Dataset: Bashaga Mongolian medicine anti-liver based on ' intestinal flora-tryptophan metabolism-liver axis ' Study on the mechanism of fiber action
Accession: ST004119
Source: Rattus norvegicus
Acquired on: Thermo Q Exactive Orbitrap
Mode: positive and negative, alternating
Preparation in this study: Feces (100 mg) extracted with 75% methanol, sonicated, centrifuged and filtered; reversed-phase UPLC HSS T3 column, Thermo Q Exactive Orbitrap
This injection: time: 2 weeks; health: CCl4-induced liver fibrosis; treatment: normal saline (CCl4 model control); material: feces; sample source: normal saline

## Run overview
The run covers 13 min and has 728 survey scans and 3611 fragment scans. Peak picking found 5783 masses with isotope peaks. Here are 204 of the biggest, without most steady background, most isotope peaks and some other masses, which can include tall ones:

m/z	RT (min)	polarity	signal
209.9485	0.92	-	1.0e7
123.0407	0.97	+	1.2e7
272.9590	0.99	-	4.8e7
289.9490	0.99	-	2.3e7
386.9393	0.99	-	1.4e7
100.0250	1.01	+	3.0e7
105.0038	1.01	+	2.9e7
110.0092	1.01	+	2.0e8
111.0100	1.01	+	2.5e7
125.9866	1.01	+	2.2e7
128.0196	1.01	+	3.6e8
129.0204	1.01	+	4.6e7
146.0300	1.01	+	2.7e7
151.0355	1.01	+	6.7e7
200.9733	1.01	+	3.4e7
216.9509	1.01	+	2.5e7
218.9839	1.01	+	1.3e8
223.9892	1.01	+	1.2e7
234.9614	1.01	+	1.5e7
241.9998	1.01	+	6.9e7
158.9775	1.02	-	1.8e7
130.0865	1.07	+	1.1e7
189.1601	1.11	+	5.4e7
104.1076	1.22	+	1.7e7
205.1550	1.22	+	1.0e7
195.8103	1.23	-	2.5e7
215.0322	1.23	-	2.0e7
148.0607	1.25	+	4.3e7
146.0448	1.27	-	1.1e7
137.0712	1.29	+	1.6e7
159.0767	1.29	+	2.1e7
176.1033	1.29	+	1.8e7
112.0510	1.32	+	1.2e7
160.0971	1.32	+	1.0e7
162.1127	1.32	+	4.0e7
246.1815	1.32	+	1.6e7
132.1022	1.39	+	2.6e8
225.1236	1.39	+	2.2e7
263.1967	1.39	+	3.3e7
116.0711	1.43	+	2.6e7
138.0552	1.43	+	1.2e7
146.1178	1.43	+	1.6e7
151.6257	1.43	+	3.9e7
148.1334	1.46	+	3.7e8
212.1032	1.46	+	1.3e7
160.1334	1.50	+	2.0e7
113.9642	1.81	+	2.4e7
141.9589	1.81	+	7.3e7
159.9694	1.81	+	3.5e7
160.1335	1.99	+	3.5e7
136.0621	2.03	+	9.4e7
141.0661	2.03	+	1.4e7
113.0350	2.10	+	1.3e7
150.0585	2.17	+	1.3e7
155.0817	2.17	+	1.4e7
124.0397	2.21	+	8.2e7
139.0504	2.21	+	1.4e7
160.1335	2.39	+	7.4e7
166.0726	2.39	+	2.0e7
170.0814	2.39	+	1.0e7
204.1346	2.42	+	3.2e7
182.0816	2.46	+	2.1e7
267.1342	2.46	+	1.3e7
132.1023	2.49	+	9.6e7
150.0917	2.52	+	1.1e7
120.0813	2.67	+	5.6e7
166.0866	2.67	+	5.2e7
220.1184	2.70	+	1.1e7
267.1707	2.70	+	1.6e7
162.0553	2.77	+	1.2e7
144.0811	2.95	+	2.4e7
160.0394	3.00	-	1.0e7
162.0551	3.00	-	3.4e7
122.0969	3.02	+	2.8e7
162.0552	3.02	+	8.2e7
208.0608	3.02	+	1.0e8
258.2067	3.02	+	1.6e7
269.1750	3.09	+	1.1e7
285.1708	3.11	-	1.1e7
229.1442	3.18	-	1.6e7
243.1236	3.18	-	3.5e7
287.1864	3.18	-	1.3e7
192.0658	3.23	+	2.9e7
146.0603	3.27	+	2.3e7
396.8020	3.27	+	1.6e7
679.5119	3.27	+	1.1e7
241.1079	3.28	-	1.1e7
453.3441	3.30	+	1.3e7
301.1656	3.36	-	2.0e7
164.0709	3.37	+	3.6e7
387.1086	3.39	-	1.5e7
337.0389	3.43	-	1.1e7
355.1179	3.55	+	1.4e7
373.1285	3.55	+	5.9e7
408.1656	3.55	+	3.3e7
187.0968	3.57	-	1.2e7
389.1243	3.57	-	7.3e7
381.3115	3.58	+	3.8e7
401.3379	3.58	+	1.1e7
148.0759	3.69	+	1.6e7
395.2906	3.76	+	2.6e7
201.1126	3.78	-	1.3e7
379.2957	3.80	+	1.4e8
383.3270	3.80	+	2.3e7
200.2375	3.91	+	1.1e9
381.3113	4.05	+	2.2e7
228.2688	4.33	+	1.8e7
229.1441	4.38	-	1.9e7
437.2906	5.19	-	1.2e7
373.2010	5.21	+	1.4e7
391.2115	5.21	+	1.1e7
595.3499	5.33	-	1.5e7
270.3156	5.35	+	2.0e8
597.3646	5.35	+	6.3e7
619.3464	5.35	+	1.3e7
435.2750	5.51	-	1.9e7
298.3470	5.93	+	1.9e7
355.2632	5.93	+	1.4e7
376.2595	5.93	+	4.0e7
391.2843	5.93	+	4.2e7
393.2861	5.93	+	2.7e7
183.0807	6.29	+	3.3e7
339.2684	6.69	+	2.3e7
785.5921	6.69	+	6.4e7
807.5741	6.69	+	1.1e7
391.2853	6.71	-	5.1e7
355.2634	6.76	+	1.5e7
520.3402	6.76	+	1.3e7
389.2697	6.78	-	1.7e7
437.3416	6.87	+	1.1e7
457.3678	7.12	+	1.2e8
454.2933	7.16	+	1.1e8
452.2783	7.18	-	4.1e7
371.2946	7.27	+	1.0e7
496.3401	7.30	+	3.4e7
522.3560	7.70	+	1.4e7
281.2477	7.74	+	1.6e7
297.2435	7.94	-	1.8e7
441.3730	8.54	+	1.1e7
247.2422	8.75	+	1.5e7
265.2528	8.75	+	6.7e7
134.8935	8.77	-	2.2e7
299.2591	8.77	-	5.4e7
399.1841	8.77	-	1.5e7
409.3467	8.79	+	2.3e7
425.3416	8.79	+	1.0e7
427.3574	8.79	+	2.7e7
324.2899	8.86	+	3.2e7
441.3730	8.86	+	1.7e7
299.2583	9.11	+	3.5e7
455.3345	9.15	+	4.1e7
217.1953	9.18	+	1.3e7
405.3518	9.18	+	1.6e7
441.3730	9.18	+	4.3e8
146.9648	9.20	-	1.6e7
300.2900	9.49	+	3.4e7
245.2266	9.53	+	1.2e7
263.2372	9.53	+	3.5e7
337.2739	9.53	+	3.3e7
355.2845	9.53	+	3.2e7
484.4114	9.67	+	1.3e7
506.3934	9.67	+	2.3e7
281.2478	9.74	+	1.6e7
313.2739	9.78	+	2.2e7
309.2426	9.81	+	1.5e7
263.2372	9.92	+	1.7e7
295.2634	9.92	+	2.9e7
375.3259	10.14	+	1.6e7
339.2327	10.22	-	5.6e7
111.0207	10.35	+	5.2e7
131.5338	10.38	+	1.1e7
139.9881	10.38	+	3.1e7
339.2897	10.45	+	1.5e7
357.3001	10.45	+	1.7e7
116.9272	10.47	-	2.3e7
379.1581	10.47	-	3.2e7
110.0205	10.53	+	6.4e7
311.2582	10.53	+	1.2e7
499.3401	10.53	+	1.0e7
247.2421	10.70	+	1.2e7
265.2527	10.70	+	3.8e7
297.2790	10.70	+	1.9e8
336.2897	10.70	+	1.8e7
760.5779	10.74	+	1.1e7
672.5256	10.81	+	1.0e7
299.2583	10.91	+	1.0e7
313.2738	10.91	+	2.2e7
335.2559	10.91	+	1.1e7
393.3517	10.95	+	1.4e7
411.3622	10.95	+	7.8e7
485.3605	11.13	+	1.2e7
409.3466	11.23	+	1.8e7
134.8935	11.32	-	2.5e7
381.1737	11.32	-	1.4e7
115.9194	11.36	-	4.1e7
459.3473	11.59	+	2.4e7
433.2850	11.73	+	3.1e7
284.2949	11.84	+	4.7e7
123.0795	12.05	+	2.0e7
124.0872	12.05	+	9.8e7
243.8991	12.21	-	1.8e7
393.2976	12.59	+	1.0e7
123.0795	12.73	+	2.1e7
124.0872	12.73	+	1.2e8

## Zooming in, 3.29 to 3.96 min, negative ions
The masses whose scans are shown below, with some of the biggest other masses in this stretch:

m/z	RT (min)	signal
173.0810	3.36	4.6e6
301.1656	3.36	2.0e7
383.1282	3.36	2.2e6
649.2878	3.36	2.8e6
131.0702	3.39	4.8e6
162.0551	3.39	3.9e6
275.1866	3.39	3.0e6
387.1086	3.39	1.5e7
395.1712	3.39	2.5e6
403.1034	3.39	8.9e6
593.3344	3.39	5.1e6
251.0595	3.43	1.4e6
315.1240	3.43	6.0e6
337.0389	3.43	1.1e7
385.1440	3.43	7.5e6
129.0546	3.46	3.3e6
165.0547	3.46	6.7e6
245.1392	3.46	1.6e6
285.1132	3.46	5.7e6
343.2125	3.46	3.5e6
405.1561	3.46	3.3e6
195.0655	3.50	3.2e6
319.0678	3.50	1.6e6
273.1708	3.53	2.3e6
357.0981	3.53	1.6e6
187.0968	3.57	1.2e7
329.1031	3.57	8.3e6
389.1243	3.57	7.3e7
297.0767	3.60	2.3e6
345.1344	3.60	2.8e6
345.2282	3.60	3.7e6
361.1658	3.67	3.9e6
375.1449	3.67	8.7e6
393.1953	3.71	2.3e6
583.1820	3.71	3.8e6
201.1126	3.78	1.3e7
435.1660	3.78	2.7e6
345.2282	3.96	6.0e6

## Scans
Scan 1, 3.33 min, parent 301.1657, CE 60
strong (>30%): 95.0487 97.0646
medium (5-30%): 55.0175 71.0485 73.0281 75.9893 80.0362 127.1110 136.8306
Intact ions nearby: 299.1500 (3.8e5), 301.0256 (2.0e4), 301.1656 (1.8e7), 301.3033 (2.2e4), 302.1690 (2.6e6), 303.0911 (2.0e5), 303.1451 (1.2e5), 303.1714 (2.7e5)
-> Ion C15H25O6-, likely [M-H]- of C15H26O6; structure open.

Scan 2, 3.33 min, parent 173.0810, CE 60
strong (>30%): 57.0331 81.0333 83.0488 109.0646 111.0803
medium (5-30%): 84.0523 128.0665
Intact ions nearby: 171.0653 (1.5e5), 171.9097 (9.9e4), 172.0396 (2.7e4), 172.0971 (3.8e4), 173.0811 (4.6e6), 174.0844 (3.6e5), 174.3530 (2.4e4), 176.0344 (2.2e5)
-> Ion C8H13O4-, likely [M-H]- of C8H14O4; structure open.

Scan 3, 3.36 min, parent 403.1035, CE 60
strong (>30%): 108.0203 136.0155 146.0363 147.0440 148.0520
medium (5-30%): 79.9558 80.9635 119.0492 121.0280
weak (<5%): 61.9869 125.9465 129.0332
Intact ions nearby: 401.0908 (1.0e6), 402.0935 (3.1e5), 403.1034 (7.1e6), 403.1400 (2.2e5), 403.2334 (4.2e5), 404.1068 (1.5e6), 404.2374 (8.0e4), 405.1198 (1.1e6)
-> Ion formula probably C20H19O9-. This ion alone may not settle the call.

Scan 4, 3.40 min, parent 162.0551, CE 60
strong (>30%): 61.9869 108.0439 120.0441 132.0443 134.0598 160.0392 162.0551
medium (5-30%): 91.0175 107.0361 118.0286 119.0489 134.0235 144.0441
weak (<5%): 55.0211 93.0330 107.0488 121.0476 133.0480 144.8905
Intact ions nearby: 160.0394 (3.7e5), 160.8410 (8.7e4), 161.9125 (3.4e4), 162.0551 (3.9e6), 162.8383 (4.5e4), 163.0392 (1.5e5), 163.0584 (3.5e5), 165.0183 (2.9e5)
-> Mass differences fit CO to 134.0598, CH2O to 132.0443, C2H2O to 120.0441, HNCO to 119.0489.

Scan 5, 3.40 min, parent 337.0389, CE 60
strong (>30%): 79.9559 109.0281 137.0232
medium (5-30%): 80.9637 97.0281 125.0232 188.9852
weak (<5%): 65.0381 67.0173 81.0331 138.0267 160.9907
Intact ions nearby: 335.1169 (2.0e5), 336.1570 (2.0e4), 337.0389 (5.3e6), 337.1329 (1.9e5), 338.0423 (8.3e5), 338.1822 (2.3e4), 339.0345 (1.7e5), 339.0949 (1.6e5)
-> Ion C15H13O7S-, likely [M-H]- of C15H14O7S; structure open.

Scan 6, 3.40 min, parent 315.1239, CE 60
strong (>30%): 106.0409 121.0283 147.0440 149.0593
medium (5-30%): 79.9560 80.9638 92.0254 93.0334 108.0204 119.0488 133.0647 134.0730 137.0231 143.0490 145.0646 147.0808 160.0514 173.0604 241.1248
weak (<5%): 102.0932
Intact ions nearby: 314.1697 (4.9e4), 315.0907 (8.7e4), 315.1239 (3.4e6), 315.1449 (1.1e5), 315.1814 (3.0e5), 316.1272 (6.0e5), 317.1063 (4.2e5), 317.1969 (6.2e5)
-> Ion formula probably C18H19O5-.

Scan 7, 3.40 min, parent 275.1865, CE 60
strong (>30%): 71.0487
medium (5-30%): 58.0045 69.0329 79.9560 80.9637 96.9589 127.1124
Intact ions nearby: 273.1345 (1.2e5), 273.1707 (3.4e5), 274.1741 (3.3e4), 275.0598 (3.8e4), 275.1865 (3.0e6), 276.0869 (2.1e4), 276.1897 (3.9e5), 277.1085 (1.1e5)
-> Ion formula probably C14H27O5-. This scan alone may not settle the call.

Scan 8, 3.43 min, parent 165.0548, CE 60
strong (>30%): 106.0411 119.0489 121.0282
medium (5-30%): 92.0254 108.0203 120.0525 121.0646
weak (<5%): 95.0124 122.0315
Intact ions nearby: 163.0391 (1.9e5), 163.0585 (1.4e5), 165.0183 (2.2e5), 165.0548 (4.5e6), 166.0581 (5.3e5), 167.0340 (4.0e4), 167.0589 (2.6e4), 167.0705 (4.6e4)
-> Ion formula C9H9O3-; adduct and structure open.

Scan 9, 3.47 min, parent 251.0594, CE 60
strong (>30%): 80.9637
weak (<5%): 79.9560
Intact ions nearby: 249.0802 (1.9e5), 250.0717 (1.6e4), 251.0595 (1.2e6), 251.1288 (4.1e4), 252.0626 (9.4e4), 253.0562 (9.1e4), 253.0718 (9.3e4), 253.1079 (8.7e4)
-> Ion formula C9H15O6S-; adduct and structure open. This scan alone may not settle the call.

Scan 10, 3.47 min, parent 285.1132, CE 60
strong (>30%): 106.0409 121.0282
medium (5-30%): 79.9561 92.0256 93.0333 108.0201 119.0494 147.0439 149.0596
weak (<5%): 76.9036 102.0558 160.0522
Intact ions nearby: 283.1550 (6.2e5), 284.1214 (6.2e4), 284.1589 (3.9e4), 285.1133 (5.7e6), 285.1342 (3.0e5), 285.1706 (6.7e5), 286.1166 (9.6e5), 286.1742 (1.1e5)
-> Ion formula probably C17H17O4-.

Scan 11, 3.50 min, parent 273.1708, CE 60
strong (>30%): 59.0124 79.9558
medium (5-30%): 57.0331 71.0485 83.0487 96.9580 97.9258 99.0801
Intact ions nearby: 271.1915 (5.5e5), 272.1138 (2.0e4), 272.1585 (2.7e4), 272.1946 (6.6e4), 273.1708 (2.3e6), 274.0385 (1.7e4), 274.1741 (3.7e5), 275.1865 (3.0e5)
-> Ion formula probably C14H25O5-. This scan alone may not settle the call.

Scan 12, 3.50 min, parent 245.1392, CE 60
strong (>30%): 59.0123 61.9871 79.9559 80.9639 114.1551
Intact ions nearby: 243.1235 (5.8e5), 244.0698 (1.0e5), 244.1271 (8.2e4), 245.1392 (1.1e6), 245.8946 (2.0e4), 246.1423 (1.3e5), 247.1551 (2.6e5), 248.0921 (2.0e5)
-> Ion formula probably C12H21O5-. Much of the strong signal is not assigned to this ion.

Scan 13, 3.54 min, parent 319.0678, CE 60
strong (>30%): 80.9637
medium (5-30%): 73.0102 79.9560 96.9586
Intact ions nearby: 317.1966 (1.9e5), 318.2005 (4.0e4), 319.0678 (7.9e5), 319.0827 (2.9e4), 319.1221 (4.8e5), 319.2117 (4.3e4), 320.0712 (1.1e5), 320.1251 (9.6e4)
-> Reads as inorganic or metal-containing ion. (p = 0.80)

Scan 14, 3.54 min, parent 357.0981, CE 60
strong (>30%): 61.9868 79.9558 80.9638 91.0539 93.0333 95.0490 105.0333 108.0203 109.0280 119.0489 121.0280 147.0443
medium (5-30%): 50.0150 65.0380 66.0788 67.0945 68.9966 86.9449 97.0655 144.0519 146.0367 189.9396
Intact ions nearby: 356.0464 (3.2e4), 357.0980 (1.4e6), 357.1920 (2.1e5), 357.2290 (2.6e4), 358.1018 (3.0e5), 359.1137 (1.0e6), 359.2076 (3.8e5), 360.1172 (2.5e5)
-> Ion formula probably C19H17O7-.

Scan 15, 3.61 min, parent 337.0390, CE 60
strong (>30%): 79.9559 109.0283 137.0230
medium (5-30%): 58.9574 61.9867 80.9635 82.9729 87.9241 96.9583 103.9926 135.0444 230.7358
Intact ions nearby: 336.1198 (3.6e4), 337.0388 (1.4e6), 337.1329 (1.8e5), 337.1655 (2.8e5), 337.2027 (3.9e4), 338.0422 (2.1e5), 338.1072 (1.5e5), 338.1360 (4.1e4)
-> Ion C15H13O7S-, likely [M-H]- of C15H14O7S; structure open.

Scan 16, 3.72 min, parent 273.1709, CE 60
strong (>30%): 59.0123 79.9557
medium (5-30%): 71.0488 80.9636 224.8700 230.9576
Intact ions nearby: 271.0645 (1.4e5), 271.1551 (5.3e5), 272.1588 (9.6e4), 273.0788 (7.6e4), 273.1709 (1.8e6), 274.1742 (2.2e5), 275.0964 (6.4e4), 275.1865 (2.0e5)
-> Ion formula probably C14H25O5-. Much of the strong signal is not assigned to this ion.

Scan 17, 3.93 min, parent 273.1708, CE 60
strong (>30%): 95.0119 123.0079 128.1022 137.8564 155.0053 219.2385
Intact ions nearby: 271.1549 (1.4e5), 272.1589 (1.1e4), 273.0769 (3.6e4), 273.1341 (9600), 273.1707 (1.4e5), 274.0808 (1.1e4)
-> Ion formula probably C14H25O5-. This scan alone may not settle the call. Much of the strong signal is not assigned to this ion.

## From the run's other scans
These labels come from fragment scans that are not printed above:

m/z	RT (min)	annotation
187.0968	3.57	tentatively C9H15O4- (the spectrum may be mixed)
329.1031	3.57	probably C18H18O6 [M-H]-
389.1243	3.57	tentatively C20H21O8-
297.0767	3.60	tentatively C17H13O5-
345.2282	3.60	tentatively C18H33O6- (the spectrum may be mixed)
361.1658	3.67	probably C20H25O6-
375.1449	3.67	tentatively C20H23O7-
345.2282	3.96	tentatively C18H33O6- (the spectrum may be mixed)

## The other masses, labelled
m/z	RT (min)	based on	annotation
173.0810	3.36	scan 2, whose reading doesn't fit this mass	unlabelled
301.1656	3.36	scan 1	probably C15H26O6 [M-H]-
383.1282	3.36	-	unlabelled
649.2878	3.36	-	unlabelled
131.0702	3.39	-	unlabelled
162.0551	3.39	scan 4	unlabelled
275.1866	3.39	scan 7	tentatively C14H27O5-
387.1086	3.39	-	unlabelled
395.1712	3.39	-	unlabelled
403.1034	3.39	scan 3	tentatively C20H19O9-
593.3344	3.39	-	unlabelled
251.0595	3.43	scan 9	probably C9H15O6S-
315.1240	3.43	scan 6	tentatively C18H19O5-
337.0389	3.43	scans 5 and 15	probably C15H14O7S [M-H]-
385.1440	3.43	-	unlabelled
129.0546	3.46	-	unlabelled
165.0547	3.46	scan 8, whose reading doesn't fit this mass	unlabelled
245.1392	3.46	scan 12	tentatively C12H21O5- (the spectrum may be mixed)
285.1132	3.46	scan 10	tentatively C17H17O4-
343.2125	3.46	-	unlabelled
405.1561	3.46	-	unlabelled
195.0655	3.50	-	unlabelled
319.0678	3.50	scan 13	probably an inorganic or metal-containing ion
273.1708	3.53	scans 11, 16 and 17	tentatively C14H25O5-
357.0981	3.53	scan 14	tentatively C19H17O7-
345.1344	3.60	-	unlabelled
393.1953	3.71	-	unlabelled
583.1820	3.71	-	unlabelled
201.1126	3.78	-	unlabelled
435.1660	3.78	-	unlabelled